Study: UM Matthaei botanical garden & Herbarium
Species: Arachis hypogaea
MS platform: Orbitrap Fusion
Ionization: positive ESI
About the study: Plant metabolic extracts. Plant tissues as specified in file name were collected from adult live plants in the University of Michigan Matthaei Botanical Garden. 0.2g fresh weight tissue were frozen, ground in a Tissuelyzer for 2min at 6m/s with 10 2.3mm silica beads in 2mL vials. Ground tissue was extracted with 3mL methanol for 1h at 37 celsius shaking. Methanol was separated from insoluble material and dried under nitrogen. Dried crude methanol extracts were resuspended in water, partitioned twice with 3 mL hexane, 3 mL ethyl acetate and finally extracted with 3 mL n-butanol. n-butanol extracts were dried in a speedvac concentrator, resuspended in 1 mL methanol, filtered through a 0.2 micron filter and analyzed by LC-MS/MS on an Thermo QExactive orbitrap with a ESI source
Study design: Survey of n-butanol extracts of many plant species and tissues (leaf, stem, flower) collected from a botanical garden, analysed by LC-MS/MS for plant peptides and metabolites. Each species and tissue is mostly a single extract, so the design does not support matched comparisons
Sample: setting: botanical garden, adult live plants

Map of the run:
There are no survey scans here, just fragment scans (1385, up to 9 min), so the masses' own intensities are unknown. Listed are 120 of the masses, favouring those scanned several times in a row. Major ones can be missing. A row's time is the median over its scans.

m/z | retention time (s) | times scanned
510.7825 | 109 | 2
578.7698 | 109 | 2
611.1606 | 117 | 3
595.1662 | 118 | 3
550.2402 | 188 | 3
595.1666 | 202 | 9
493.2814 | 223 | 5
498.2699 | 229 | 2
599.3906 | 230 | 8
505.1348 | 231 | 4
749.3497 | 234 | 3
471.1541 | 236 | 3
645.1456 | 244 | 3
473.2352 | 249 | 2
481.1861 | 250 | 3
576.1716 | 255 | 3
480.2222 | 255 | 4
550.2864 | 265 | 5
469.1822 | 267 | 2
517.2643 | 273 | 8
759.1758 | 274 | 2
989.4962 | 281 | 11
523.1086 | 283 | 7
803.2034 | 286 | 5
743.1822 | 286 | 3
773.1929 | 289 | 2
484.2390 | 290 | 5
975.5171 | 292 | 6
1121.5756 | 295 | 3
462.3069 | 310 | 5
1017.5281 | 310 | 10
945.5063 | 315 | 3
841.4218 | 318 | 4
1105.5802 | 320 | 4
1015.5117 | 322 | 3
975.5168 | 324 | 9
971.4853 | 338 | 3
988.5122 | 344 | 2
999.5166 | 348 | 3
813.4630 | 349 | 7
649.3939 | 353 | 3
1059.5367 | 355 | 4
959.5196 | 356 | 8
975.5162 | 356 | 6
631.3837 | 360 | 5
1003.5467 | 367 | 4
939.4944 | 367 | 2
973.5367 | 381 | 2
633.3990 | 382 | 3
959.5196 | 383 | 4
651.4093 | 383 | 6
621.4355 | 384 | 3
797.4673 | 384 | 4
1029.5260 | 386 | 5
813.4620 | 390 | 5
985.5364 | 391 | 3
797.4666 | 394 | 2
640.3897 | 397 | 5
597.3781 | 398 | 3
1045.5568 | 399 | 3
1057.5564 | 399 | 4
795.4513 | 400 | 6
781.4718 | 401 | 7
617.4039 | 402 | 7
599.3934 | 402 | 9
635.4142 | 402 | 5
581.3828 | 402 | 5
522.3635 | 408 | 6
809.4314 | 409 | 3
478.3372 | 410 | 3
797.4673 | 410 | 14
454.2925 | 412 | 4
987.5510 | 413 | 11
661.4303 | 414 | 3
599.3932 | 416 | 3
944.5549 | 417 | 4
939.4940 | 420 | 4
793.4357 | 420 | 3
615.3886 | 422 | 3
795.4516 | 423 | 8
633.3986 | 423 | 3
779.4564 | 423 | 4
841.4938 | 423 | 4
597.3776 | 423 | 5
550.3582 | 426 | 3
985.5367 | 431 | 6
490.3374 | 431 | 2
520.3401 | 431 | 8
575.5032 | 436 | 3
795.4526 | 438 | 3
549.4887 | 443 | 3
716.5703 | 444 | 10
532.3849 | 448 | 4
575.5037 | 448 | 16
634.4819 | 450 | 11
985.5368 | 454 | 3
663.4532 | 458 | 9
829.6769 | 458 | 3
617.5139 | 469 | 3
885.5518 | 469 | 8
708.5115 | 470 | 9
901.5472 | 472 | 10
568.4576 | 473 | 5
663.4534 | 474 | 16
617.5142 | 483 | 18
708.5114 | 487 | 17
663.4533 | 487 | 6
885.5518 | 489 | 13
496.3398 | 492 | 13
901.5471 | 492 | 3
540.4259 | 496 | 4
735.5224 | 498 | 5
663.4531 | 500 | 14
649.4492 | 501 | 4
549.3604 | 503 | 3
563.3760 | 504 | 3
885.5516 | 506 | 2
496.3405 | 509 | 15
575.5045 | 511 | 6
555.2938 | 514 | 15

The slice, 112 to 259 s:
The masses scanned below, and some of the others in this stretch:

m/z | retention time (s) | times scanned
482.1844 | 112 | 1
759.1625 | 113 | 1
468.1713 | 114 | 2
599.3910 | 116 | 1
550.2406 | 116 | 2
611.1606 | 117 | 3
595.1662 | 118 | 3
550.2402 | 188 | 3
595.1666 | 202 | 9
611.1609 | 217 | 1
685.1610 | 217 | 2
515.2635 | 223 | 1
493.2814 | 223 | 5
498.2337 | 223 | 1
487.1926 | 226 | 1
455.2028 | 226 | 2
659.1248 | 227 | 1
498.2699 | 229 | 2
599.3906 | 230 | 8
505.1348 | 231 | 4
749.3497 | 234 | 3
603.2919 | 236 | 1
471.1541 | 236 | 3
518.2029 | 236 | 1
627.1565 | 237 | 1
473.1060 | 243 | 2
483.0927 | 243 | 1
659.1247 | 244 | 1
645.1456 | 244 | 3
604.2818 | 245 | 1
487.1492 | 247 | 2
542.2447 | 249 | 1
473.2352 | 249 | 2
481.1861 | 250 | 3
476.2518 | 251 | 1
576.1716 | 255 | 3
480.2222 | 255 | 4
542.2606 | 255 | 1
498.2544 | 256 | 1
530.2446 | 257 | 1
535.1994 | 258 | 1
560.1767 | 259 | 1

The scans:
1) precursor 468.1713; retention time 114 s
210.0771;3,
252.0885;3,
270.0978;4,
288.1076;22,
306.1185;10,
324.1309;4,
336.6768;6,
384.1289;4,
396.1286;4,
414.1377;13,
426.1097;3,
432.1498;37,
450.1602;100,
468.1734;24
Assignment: The ion is C18H30NO13+. This scan alone may not settle the call. (p = 0.95).
Assigned peaks: 468.1734: C18H30NO13+ (precursor) | 450.1602: C18H28NO12+ (loss of H2O) | 432.1498: C18H26NO11+ (loss of 2 H2O) | 306.1185: C12H20NO8+ | 288.1076: C12H18NO7+

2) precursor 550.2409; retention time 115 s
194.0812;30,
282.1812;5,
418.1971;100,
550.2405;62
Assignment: Formula candidates: C29H37NNaO8+ 0.27.

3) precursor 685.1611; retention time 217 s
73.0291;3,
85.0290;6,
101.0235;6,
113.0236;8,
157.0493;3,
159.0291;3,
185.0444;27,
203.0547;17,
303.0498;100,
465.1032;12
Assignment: Likely formula C29H32O19 ([M+H]+, ion C29H33O19+). (p = 0.96). Class: Flavonoids.
Assigned peaks: 465.1032: C21H21O12+ | 303.0498: C15H11O7+ | 203.0547: C8H11O6+ | 185.0444: C8H9O5+ | 113.0236: C5H5O3+ | 101.0235: C4H5O3+ | 85.0290: C4H5O2+

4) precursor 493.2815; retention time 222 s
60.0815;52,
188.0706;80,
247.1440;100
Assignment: The ion is C28H37N4O4+. (p = 0.97).
Assigned peaks: 247.1440: C14H19N2O2+ | 188.0706: C11H10NO2+ | 60.0815: C3H10N+

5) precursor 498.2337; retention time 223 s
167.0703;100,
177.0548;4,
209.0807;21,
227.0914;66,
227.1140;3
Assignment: Likely formula C24H32O10 ([M+NH4]+, ion C24H36NO10+). (p = 0.96).
Assigned peaks: 227.0914: C11H15O5+ | 209.0807: C11H13O4+ | 167.0703: C9H11O3+

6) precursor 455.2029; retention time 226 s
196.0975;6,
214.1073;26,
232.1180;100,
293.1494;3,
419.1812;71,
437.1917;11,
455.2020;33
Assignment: Formula C21H30N2O9 ([M+H]+), rings plus double bonds: 8. No structure assigned.
Assigned peaks: 455.2020: C21H31N2O9+ (precursor) | 437.1917: C21H29N2O8+ (loss of H2O) | 419.1812: C21H27N2O7+ (loss of 2 H2O) | 232.1180: C10H18NO5+ | 214.1073: C10H16NO4+ | 196.0975: C10H14NO3+

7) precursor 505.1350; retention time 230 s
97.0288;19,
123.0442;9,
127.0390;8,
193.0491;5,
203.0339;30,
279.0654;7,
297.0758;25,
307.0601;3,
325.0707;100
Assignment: The ion is C24H25O12+. (p = 0.96).
Assigned peaks: 325.0707: C18H13O6+ | 297.0758: C17H13O5+ | 279.0654: C17H11O4+ | 203.0339: C11H7O4+ | 193.0491: C10H9O4+ | 127.0390: C6H7O3+ | 123.0442: C7H7O2+ | 97.0288: C5H5O2+

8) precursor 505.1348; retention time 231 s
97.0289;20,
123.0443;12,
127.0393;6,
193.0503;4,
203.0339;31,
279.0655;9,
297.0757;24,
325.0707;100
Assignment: The ion is C24H25O12+. (p = 0.96).
Assigned peaks: 325.0707: C18H13O6+ | 297.0757: C17H13O5+ | 279.0655: C17H11O4+ | 203.0339: C11H7O4+ | 193.0503: C10H9O4+ | 127.0393: C6H7O3+ | 123.0443: C7H7O2+ | 97.0289: C5H5O2+

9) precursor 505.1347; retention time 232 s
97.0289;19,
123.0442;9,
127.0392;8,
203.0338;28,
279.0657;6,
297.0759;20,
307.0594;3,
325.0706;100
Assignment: The ion is C24H25O12+. (p = 0.96).
Assigned peaks: 325.0706: C18H13O6+ | 297.0759: C17H13O5+ | 279.0657: C17H11O4+ | 203.0338: C11H7O4+ | 127.0392: C6H7O3+ | 123.0442: C7H7O2+ | 97.0289: C5H5O2+

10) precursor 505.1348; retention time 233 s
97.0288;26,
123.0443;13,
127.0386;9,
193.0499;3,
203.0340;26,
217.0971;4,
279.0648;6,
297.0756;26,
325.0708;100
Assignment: The ion is C24H25O12+. (p = 0.96).
Assigned peaks: 325.0708: C18H13O6+ | 297.0756: C17H13O5+ | 279.0648: C17H11O4+ | 203.0340: C11H7O4+ | 127.0386: C6H7O3+ | 123.0443: C7H7O2+ | 97.0288: C5H5O2+

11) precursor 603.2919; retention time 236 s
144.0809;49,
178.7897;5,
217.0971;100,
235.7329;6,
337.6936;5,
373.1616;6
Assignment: Formula candidates: C31H43N2O10+ 0.14. Small ions: 144.0809 C10H10N+.

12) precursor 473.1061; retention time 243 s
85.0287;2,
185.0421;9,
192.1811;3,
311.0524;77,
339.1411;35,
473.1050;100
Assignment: Likely formula C21H22O11 ([M+Na]+, ion C21H22NaO11+). (p = 0.96).
Assigned peaks: 473.1050: C21H22NaO11+ (precursor) | 311.0524: C15H12NaO6+ | 185.0421: C6H10NaO5+

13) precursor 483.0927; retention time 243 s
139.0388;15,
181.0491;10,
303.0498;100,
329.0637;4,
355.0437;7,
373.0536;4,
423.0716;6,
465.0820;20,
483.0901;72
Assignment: Likely formula C24H18O11 ([M+H]+, ion C24H19O11+). (p = 0.98).
Assigned peaks: 483.0901: C24H19O11+ (precursor) | 465.0820: C24H17O10+ (loss of H2O) | 423.0716: C22H15O9+ (loss of C2H4O2) | 355.0437: C18H11O8+ | 303.0498: C15H11O7+ | 181.0491: C9H9O4+ | 139.0388: C7H7O3+

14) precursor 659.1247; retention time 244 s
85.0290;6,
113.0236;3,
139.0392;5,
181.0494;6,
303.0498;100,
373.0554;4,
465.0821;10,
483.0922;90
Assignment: Likely formula C30H26O17 ([M+H]+, ion C30H27O17+). (p = 0.96).
Assigned peaks: 483.0922: C24H19O11+ | 465.0821: C24H17O10+ | 373.0554: C18H13O9+ | 303.0498: C15H11O7+ | 181.0494: C9H9O4+ | 139.0392: C7H7O3+ | 85.0290: C4H5O2+

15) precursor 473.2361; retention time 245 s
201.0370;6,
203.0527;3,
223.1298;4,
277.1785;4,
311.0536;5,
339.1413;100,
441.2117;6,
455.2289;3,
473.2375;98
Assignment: Likely formula C21H38O10 ([M+Na]+, ion C21H38NaO10+). (p = 0.95).
Assigned peaks: 473.2375: C21H38NaO10+ (precursor) | 441.2117: C20H34NaO9+ (loss of CH4O) | 339.1413: C15H24NaO7+ | 201.0370: C6H10NaO6+

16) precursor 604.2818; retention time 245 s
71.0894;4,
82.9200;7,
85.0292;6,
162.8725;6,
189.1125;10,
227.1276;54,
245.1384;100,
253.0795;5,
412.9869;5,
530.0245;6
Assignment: Likely formula C24H42O16 ([M+NH4]+, ion C24H46NO16+). (p = 0.94).
Assigned peaks: 245.1384: C12H21O5+ | 227.1276: C12H19O4+ | 189.1125: C9H17O4+ | 85.0292: C4H5O2+

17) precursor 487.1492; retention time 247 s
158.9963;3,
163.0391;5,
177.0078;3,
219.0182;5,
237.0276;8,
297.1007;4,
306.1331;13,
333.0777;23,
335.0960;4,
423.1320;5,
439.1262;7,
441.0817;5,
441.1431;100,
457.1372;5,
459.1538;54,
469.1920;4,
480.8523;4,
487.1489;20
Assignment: Losses from the precursor: CO to 459.1538, CH2O2 to 441.1431.

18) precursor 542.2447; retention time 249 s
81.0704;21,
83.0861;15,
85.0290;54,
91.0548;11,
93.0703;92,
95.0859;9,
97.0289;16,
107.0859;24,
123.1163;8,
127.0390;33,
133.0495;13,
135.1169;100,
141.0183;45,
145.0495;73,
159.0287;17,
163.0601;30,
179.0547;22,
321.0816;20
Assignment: Best ion formula, uncertain: C22H40NO14+. (p = 0.81).
Assigned peaks: 321.0816: C12H17O10+ | 179.0547: C6H11O6+ | 163.0601: C6H11O5+ | 159.0287: C6H7O5+ | 145.0495: C6H9O4+ | 141.0183: C6H5O4+ | 135.1169: C10H15+ | 133.0495: C5H9O4+ | 127.0390: C6H7O3+ | 123.1163: C9H15+ | 107.0859: C8H11+ | 97.0289: C5H5O2+ | 95.0859: C7H11+ | 93.0703: C7H9+ | 91.0548: C7H7+ | 85.0290: C4H5O2+ | 83.0861: C6H11+ | 81.0704: C6H9+

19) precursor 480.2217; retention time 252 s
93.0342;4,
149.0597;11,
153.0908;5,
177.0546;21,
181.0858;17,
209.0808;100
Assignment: Likely formula C24H30O9 ([M+NH4]+, ion C24H34NO9+). (p = 0.96).
Assigned peaks: 209.0808: C11H13O4+ | 181.0858: C10H13O3+ | 177.0546: C10H9O3+ | 153.0908: C9H13O2+ | 149.0597: C9H9O2+

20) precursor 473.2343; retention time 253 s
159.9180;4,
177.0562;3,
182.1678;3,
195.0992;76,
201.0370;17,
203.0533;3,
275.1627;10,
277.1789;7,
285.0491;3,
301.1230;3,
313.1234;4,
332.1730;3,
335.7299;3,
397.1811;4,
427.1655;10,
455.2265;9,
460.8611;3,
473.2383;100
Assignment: Likely formula C21H38O10 ([M+Na]+, ion C21H38NaO10+). (p = 0.97).
Assigned peaks: 473.2383: C21H38NaO10+ (precursor) | 455.2265: C21H36NaO9+ (loss of H2O) | 277.1789: C15H26NaO3+ | 275.1627: C15H24NaO3+ | 203.0533: C6H12NaO6+ | 201.0370: C6H10NaO6+ | 195.0992: C9H16NaO3+

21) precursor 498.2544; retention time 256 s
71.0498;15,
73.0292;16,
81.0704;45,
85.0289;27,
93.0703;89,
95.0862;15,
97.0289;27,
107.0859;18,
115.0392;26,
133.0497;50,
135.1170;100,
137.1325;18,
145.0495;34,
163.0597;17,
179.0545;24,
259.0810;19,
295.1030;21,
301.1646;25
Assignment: Likely formula C21H36O12 ([M+NH4]+, ion C21H40NO12+). (p = 0.97).
Assigned peaks: 301.1646: C15H25O6+ | 295.1030: C11H19O9+ | 259.0810: C11H15O7+ | 179.0545: C6H11O6+ | 163.0597: C6H11O5+ | 145.0495: C6H9O4+ | 137.1325: C10H17+ | 135.1170: C10H15+ | 133.0497: C5H9O4+ | 115.0392: C5H7O3+ | 107.0859: C8H11+ | 97.0289: C5H5O2+ | 95.0862: C7H11+ | 93.0703: C7H9+ | 85.0289: C4H5O2+ | 81.0704: C6H9+ | 73.0292: C3H5O2+ | 71.0498: C4H7O+

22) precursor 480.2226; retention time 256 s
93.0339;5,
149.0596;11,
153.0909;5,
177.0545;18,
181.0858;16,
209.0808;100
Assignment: Likely formula C24H30O9 ([M+NH4]+, ion C24H34NO9+). (p = 0.96).
Assigned peaks: 209.0808: C11H13O4+ | 181.0858: C10H13O3+ | 177.0545: C10H9O3+ | 153.0909: C9H13O2+ | 149.0596: C9H9O2+ | 93.0339: C6H5O+

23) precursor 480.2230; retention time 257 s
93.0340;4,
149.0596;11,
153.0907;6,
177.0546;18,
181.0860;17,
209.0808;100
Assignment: Likely formula C24H30O9 ([M+NH4]+, ion C24H34NO9+). (p = 0.96).
Assigned peaks: 209.0808: C11H13O4+ | 181.0860: C10H13O3+ | 177.0546: C10H9O3+ | 153.0907: C9H13O2+ | 149.0596: C9H9O2+ | 93.0340: C6H5O+

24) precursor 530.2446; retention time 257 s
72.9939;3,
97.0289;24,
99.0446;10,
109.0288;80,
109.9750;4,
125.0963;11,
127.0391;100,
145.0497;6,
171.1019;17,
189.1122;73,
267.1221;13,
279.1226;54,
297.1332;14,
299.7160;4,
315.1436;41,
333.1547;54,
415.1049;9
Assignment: Likely formula C21H36O14 ([M+NH4]+, ion C21H40NO14+). (p = 0.95).
Assigned peaks: 333.1547: C15H25O8+ | 279.1226: C15H19O5+ | 267.1221: C14H19O5+ | 189.1122: C9H17O4+ | 171.1019: C9H15O3+ | 145.0497: C6H9O4+ | 127.0391: C6H7O3+ | 125.0963: C8H13O+ | 109.0288: C6H5O2+ | 99.0446: C5H7O2+ | 97.0289: C5H5O2+

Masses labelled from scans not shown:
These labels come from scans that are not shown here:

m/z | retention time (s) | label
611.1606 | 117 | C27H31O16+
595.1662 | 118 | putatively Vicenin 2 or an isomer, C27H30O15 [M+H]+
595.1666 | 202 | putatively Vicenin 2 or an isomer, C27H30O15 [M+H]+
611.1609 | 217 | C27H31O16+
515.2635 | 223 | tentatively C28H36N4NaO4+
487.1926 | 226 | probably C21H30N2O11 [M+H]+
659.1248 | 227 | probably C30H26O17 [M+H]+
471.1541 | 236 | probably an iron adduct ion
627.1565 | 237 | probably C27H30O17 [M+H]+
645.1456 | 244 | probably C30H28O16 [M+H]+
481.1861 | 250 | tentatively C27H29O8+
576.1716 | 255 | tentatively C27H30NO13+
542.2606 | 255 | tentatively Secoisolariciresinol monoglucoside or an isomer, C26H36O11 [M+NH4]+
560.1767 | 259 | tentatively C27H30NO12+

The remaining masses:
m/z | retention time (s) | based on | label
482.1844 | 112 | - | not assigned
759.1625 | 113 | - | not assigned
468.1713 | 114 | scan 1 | probably C18H30NO13+
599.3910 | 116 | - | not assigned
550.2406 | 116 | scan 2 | not assigned
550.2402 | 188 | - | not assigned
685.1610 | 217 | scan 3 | probably C29H32O19 [M+H]+
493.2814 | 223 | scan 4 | C28H37N4O4+
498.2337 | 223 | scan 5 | probably C24H32O10 [M+NH4]+
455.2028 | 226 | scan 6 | probably C21H30N2O9 [M+H]+
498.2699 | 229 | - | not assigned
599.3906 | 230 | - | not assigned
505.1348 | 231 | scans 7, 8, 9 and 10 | C24H25O12+
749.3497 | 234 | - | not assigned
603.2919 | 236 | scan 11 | not assigned
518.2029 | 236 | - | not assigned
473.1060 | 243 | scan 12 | probably C21H22O11 [M+Na]+
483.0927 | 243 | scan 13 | probably C24H18O11 [M+H]+
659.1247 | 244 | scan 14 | probably C30H26O17 [M+H]+
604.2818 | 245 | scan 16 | probably C24H42O16 [M+NH4]+
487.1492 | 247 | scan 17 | not assigned
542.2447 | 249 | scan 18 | tentatively C22H40NO14+
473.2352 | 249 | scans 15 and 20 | probably C21H38O10 [M+Na]+
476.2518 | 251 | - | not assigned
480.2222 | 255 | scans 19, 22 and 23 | probably C24H30O9 [M+NH4]+
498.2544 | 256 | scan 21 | probably C21H36O12 [M+NH4]+
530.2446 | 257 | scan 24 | probably C21H36O14 [M+NH4]+
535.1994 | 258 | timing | probably [M+Na]+ of the molecule that gives 530.2446 (C21H36O14)

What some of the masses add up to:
- At 257 s, 2 masses probably come from one molecule, C21H36O14: 530.2446 [M+NH4]+ and 535.1994 [M+Na]+.